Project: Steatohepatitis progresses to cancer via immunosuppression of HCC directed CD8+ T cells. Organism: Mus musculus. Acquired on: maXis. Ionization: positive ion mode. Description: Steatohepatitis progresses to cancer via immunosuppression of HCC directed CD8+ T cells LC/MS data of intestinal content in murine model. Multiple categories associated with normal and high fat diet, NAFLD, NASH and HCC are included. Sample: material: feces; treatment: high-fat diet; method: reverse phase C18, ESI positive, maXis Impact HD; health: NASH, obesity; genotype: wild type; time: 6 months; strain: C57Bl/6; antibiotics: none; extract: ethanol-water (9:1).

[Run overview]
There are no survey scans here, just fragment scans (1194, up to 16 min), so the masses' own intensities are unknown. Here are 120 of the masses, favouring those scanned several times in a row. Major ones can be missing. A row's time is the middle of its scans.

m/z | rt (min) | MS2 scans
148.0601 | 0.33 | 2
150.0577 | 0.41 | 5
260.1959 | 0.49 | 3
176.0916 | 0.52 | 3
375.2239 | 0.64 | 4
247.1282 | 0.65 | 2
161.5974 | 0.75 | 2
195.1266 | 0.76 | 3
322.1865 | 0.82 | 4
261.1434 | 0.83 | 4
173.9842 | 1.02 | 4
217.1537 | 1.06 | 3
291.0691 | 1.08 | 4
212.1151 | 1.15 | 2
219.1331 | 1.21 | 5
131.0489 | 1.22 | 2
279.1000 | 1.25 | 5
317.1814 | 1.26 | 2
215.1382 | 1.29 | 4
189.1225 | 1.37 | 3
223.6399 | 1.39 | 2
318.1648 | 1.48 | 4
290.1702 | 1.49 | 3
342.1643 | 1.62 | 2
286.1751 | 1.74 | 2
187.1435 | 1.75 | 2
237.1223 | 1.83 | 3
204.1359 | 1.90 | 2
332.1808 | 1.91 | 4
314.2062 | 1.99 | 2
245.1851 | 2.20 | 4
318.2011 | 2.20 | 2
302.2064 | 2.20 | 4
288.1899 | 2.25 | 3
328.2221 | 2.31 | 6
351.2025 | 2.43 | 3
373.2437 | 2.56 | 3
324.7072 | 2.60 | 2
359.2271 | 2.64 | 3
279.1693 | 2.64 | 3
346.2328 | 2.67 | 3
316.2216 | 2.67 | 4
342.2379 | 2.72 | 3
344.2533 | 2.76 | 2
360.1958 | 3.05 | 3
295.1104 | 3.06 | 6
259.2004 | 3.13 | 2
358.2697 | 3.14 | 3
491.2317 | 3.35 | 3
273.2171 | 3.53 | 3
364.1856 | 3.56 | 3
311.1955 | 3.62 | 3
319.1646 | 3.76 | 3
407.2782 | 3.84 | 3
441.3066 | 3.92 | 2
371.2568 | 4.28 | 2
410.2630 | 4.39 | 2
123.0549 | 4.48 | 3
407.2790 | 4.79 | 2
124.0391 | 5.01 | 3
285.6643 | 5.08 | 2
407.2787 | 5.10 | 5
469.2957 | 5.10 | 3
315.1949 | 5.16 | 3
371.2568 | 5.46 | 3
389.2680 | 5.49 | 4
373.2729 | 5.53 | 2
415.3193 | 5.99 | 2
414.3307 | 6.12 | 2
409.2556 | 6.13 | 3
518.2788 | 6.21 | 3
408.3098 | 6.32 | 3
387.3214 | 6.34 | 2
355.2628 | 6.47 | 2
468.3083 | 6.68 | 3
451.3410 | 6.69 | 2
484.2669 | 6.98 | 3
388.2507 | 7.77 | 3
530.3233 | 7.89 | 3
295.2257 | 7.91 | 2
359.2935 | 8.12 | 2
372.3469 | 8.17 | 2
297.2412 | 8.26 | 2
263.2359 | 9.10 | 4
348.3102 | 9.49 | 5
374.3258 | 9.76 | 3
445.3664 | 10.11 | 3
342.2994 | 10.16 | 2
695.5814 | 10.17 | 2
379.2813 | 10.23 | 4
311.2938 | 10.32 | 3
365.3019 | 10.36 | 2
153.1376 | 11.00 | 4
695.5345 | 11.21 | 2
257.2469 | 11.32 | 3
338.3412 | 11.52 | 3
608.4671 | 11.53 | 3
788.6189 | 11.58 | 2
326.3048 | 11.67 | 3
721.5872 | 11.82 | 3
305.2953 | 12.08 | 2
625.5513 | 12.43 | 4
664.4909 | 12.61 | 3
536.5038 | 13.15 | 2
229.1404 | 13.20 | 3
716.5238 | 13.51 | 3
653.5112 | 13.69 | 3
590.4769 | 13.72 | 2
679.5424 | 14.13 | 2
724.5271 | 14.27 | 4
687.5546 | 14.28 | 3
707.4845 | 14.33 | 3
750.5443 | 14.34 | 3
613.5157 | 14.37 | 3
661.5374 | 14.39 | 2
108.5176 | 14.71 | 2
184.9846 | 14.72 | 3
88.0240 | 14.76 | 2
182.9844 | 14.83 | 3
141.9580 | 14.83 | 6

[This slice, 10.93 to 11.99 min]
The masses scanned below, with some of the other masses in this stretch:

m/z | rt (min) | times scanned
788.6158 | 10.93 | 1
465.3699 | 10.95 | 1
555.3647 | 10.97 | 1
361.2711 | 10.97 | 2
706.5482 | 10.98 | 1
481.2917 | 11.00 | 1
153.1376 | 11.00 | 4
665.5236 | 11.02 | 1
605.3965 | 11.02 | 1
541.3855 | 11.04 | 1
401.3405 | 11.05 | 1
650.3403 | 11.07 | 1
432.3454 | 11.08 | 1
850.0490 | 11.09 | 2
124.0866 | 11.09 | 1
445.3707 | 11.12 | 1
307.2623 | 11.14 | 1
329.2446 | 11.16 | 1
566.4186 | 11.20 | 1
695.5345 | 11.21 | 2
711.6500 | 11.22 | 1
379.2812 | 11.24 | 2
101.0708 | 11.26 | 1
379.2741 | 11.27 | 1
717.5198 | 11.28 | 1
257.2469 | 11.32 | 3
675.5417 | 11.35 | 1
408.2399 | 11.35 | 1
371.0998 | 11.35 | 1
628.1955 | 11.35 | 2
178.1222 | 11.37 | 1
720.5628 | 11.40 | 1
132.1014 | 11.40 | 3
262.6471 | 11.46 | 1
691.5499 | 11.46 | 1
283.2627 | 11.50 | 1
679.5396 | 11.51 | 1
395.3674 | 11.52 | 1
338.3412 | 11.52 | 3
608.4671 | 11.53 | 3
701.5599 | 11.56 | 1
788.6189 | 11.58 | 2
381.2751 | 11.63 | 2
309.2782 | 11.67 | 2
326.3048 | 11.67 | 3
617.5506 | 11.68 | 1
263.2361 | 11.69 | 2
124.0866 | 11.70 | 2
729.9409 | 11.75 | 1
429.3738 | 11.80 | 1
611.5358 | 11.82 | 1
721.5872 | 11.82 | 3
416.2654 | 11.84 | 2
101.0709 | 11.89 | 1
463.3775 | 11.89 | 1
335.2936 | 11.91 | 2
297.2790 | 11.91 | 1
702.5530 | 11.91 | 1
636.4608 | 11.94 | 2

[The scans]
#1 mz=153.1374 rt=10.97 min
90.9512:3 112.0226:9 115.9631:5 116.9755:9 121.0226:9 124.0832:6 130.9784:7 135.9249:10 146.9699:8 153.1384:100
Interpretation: Tentative composition C9H17N2+. This scan alone may not settle the call.

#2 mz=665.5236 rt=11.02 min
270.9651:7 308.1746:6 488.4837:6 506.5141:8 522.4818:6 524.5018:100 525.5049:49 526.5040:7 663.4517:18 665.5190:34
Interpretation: A weak lead: PE-Cer 33:0;O3, C35H73N2O7P, [M+H]+. This scan alone may not settle the call.
Fragment ions: 488.4837 C33H62NO+; 524.5018 C33H66NO3+; 665.5190 precursor

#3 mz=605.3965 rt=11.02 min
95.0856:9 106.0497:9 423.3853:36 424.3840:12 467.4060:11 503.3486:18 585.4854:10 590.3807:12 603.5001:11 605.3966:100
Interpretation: Small ions: 106.0497 C3H8NO3+, 95.0856 C7H11+.

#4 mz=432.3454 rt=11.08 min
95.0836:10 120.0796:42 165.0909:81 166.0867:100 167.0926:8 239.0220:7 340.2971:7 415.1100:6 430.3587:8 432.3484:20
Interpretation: Composition C27H46NO3+; not identified further.
Fragment ions: 120.0796 C8H10N+; 165.0909 C10H13O2+; 166.0867 C9H12NO2+; 432.3484 precursor

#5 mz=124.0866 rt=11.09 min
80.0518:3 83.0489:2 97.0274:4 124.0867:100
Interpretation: Tentative composition C6H10N3+.

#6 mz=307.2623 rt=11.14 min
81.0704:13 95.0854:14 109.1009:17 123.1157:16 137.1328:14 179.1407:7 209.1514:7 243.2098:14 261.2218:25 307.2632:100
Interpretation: Likely the lipid FA 18:3 ethyl ester (C20H34O2, [M+H]+).
Fragment ions: 81.0704 C6H9+; 95.0854 C7H11+; 109.1009 C8H13+; 123.1157 C9H15+; 137.1328 C10H17+; 243.2098 C18H27+; 261.2218 C18H29O+ (C2H6O lost); 307.2632 precursor

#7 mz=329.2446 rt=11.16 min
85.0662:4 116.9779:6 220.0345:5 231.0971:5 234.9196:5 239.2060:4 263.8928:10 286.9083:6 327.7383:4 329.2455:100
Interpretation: Comes out with scan 6, and the two masses fit one molecule, C20H34O2, as [M+H]+ there and [M+Na]+ here. That would make the ion C20H34NaO2+.

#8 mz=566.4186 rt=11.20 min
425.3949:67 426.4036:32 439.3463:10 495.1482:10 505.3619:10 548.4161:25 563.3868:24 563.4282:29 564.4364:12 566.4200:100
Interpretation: Level 3: LPE 24:0 | C29H60NO7P | [M+H]+.
Fragment ions: 505.3619 C27H54O6P+ (C2H7NO lost); 566.4200 precursor

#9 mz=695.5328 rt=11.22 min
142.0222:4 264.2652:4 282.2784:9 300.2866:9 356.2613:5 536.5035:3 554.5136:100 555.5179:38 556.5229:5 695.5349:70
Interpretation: A weak lead: PE 31:0, C36H72NO8P, [M+NH4]+. This scan alone may not settle the call.
Fragment ions: 282.2784 C18H36NO+; 554.5136 C34H68NO4+; 695.5349 precursor

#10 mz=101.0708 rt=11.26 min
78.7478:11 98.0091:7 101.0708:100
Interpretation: Tentative composition C4H9N2O+. This scan alone may not settle the call.

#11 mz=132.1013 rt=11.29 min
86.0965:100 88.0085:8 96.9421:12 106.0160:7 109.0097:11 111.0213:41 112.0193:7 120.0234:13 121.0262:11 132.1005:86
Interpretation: [M+H]+ of C6H13NO2; a weak lead is Leucine, CC(C)CC(N)C(=O)O or something close to it. Class: Carboxylic acids and derivatives.
Fragment ions: 86.0965 C5H12N+ (CH2O2 lost); 132.1005 precursor

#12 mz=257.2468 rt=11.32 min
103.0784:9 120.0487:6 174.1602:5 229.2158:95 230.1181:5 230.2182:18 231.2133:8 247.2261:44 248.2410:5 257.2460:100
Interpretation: [M+H]+ of C16H32O2; a weak lead is Ethyl myristate, CCCCCCCCCCCCCC(=O)OCC or something close to it. Class: Fatty Acyls. This scan alone may not settle the call.
Fragment ions: 229.2158 C14H29O2+ (C2H4 lost); 257.2460 precursor
Possible structures for C16H32O2 [M+H]+ (probability): Ethyl myristate, CCCCCCCCCCCCCC(=O)OCC, p=32%; Methyl pentadecanoate, CCCCCCCCCCCCCCC(=O)OC, p=6%; something else, p=62%

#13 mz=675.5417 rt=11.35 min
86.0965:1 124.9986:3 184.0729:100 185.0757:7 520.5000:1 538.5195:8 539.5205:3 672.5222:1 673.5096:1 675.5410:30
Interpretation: sphingomyelin; SM 32:1;O2; C37H75N2O6P; [M+H]+.
Fragment ions: 184.0729 C5H15NO4P+; 538.5195 C34H68NO3+; 675.5410 precursor

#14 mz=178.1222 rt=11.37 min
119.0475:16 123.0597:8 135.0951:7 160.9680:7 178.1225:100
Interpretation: Tentative composition C11H16NO+.

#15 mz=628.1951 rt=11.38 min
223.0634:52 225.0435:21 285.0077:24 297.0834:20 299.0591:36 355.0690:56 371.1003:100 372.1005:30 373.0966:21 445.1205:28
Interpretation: Likely siloxane background ion.

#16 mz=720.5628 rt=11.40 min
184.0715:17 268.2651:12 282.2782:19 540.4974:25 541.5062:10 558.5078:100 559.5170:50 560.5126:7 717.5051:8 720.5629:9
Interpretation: A weak lead: HexCer 33:0;O4, C39H77NO10, [M+H]+.
Fragment ions: 282.2782 C18H36NO+; 540.4974 C33H66NO4+; 558.5078 C33H68NO5+; 720.5629 precursor

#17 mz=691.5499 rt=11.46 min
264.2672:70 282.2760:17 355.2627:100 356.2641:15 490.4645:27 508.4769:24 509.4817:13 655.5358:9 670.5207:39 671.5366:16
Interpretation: Tentative composition C42H75O7+. This scan alone may not settle the call. Some main peaks are unassigned, so the spectrum may be mixed.

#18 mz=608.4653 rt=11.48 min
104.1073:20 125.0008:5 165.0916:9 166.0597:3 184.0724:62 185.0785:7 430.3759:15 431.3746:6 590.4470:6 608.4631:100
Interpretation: Fragments are those of a lysophosphatidylcholine. Mass fits LPC 24:0, C32H66NO7P, as [M+H]+.
Fragment ions: 104.1073 C5H14NO+; 165.0916 C10H13O2+; 184.0724 C5H15NO4P+; 608.4631 precursor

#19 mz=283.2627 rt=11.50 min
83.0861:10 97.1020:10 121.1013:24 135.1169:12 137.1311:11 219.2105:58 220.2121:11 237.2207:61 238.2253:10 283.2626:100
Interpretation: C18H35O2+; most likely C18H34O2 as [M+H]+. No structure assigned. Class: Fatty Acyls.
Fragment ions: 83.0861 C6H11+; 121.1013 C9H13+; 135.1169 C10H15+; 219.2105 C16H27+; 237.2207 C16H29O+ (C2H6O lost); 283.2626 precursor

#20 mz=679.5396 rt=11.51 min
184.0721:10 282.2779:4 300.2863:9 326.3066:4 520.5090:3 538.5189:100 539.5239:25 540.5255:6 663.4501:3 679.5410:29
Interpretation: Composition C36H76N2O7P+; not identified further. Class: Organic phosphoric acids and derivatives.
Fragment ions: 184.0721 C5H15NO4P+; 282.2779 C18H36NO+; 538.5189 C34H68NO3+; 679.5410 precursor

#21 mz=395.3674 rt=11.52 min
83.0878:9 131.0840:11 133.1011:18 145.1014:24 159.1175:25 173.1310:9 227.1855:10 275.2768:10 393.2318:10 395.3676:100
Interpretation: Tentative composition C29H47+.

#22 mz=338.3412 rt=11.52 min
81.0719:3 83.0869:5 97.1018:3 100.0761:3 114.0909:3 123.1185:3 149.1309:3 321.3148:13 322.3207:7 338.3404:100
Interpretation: C22H44NO+; most likely C22H43NO as [M+H]+. No structure assigned. Class: Fatty Acyls.
Fragment ions: 97.1018 C7H13+; 100.0761 C5H10NO+; 114.0909 C6H12NO+; 321.3148 C22H41O+ (NH3 lost); 338.3404 precursor

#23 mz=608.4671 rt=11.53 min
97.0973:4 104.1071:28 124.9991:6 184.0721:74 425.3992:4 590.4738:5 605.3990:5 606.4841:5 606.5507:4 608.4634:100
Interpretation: Level 3: LPC 24:0 | C32H66NO7P | [M+H]+.
Fragment ions: 104.1071 C5H14NO+; 124.9991 C2H6O4P+; 184.0721 C5H15NO4P+; 425.3992 C27H53O3+; 608.4634 precursor

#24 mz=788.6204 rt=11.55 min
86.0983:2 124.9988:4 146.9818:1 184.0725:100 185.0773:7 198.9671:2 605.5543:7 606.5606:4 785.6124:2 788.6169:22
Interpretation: C44H87NO8P+; most likely C44H86NO8P as [M+H]+. No structure assigned.
Fragment ions: 184.0725 C5H15NO4P+; 606.5606 C42H72NO+; 788.6169 precursor

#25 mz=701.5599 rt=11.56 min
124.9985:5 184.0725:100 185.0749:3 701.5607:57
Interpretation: Lipid SM 34:2;O2 (C39H77N2O6P, [M+H]+); chains and positions are not fixed.
Fragment ions: 124.9985 C4HN2O3+; 184.0725 C5H15NO4P+; 701.5607 precursor

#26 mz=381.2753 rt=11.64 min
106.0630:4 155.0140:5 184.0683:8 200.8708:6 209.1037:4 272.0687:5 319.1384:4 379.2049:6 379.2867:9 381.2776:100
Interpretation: Tentative composition C24H38NaO2+. Another ion of the same compound would help confirm this.

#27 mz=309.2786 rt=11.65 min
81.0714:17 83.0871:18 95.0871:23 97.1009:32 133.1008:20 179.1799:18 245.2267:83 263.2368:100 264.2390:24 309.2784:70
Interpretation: C20H37O2+; most likely C20H36O2 as [M+H]+. No structure assigned. Class: Fatty Acyls.
Fragment ions: 97.1009 C7H13+; 133.1008 C10H13+; 179.1799 C13H23+; 245.2267 C18H29+; 263.2368 C18H31O+ (C2H6O lost); 309.2784 precursor

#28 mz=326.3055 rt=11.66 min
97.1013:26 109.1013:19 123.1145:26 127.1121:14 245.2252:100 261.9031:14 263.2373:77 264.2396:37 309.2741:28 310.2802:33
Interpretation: Comes out with scan 27, and the two masses fit one molecule, C20H36O2, as [M+H]+ there and [M+NH4]+ here. The ion is then C20H40NO2+.
Fragment ions: 97.1013 C7H13+; 109.1013 C8H13+; 127.1121 C8H15O+; 245.2252 C18H29+; 263.2373 C18H31O+

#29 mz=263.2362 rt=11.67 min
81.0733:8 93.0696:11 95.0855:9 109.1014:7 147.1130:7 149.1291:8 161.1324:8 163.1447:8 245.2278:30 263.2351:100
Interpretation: Composition C18H31O+; not identified further.

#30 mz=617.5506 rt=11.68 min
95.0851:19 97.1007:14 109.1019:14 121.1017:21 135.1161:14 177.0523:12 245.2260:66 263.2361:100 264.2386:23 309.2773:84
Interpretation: Comes out with scan 27, and together they fit one molecule, C20H36O2, as [M+H]+ there and [2M+H]+ here. So this ion is probably C40H73O4+.
Fragment ions: 95.0851 C7H11+; 97.1007 C7H13+; 109.1019 C8H13+; 121.1017 C9H13+; 135.1161 C10H15+; 245.2260 C18H29+; 263.2361 C18H31O+; 309.2773 C20H37O2+

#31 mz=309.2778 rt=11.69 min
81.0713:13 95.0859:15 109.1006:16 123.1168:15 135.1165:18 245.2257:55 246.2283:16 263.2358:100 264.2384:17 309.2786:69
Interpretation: Composition C20H37O2+; not identified further. Class: Fatty Acyls.
Fragment ions: 95.0859 C7H11+; 109.1006 C8H13+; 123.1168 C9H15+; 135.1165 C10H15+; 245.2257 C18H29+; 263.2358 C18H31O+ (C2H6O lost); 309.2786 precursor

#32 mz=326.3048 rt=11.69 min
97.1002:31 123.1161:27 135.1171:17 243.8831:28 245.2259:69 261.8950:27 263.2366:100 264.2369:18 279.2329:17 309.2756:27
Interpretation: Appears at about the same time as scan 27, and the two masses fit one molecule, C20H36O2, as [M+H]+ there and [M+NH4]+ here. That would make the ion C20H40NO2+.
Fragment ions: 97.1002 C7H13+; 123.1161 C9H15+; 135.1171 C10H15+; 245.2259 C18H29+; 263.2366 C18H31O+

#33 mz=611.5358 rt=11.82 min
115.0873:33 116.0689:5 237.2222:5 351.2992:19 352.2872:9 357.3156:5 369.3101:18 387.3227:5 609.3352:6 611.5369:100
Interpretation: [M+H]+ of C36H70N2O5; a weak lead is NAOrn 15:0/16:0, CCCCCCCCCCCCCCC(=O)OC(CCCCCCCC)CCCCCCC(=O)NC(CCCN)C(=O)O or something close to it. This scan alone may not settle the call.
Fragment ions: 115.0873 C5H11N2O+; 351.2992 C21H39N2O2+; 369.3101 C21H41N2O3+; 387.3227 C21H43N2O4+; 611.5369 precursor
Possible structures for C36H70N2O5 [M+H]+ (probability): NAOrn 15:0/16:0, CCCCCCCCCCCCCCC(=O)OC(CCCCCCCC)CCCCCCC(=O)NC(CCCN)C(=O)O, p=7%; 5-amino-2-(9-decanoyloxyhenicosanoylamino)pentanoic acid, CCCCCCCCCCCCC(CCCCCCCC(=O)NC(CCCN)C(=O)O)OC(=O)CCCCCCCCC, p=4%; something else, p=89%

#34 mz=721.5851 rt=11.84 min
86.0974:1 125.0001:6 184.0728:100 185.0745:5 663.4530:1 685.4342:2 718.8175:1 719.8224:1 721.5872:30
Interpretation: C39H82N2O7P+; most likely C39H81N2O7P as [M+H]+. No structure assigned.
Fragment ions: 125.0001 C2H6O4P+; 184.0728 C5H15NO4P+; 721.5872 precursor

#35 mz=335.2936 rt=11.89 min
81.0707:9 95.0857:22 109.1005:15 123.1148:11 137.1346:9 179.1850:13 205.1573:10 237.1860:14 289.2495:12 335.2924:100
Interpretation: A weak lead: FA 20:3 ethyl ester, C22H38O2, [M+H]+.

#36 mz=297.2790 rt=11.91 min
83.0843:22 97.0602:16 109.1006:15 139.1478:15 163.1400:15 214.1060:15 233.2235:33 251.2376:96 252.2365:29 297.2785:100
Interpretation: A weak lead: FA 17:1 ethyl ester, C19H36O2, [M+H]+.

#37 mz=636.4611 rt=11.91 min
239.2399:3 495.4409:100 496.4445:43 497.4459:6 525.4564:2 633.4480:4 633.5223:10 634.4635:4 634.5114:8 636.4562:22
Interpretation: Lipid: PE 28:0 (C33H66NO8P, [M+H]+).
Fragment ions: 495.4409 C31H59O4+; 636.4562 precursor

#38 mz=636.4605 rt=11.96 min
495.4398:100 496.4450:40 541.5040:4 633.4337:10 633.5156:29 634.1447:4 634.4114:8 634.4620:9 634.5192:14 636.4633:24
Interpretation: Lipid: PE 28:0 (C33H66NO8P, [M+H]+).
Fragment ions: 495.4398 C31H59O4+; 636.4633 precursor

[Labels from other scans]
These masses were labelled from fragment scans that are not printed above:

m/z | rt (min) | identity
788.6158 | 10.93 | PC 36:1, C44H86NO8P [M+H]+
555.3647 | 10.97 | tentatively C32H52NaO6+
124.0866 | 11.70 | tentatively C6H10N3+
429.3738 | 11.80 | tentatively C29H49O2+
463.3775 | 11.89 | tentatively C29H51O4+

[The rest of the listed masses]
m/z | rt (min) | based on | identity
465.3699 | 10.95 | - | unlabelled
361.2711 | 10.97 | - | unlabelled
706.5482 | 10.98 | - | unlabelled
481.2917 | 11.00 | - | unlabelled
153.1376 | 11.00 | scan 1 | tentatively C9H17N2+
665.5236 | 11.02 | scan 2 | tentatively PE-Cer 33:0;O3, C35H73N2O7P [M+H]+
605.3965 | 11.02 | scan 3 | unlabelled
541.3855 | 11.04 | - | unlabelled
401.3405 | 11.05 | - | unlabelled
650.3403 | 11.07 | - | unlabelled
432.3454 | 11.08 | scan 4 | C27H46NO3+
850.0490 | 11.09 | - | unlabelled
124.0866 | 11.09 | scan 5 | tentatively C6H10N3+
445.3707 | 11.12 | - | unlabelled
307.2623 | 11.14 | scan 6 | likely FA 18:3 ethyl ester, C20H34O2 [M+H]+
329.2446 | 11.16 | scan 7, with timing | probably [M+Na]+ of the molecule that gives 307.2623 (likely FA 18:3 ethyl ester)
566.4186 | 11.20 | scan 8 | LPE 24:0, C29H60NO7P [M+H]+
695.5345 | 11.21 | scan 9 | tentatively PE 31:0, C36H72NO8P [M+NH4]+
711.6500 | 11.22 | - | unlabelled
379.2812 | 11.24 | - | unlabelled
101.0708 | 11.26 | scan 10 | tentatively C4H9N2O+
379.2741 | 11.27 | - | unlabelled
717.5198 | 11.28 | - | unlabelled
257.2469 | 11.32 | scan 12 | tentatively Ethyl myristate or an isomer, C16H32O2 [M+H]+
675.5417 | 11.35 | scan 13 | SM 32:1;O2, C37H75N2O6P [M+H]+
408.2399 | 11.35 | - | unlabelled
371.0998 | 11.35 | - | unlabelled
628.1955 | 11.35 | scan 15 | probably a siloxane background ion
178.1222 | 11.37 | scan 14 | tentatively C11H16NO+
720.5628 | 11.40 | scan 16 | tentatively HexCer 33:0;O4, C39H77NO10 [M+H]+
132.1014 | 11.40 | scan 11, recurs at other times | tentatively Leucine or an isomer, C6H13NO2 [M+H]+ (perhaps background, or a peak's tail)
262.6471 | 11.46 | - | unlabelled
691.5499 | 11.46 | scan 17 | tentatively C42H75O7+ (the spectrum may be mixed)
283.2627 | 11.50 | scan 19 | probably C18H34O2 [M+H]+
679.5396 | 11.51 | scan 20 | C36H76N2O7P+
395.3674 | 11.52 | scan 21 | tentatively C29H47+
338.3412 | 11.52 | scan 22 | probably C22H43NO [M+H]+
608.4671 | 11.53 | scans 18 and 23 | LPC 24:0, C32H66NO7P [M+H]+
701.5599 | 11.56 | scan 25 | SM 34:2;O2, C39H77N2O6P [M+H]+
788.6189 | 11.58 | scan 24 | probably C44H86NO8P [M+H]+
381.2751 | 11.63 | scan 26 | tentatively C24H38NaO2+
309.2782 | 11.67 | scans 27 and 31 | probably C20H36O2 [M+H]+
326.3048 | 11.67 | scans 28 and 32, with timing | probably [M+NH4]+ of the molecule that gives 309.2782 (C20H36O2)
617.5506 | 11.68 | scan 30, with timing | probably [2M+H]+ of the molecule that gives 309.2782 (C20H36O2)
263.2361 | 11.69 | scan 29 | probably C18H31O+
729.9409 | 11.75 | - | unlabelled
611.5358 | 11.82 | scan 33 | tentatively NAOrn 15:0/16:0 or an isomer, C36H70N2O5 [M+H]+
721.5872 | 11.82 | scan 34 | probably C39H81N2O7P [M+H]+
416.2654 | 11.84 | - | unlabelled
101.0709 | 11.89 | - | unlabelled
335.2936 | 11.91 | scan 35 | tentatively FA 20:3 ethyl ester, C22H38O2 [M+H]+
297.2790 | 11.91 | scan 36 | tentatively FA 17:1 ethyl ester, C19H36O2 [M+H]+
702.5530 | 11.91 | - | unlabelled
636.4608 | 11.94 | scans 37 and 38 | PE 28:0, C33H66NO8P [M+H]+

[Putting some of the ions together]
- At 11.14 min, 2 masses probably come from one molecule, likely FA 18:3 ethyl ester (C20H34O2): 307.2623 [M+H]+ and 329.2446 [M+Na]+.
- At 11.67 min, 3 masses probably come from one molecule, C20H36O2: 309.2782 [M+H]+, 326.3048 [M+NH4]+ and 617.5506 [2M+H]+.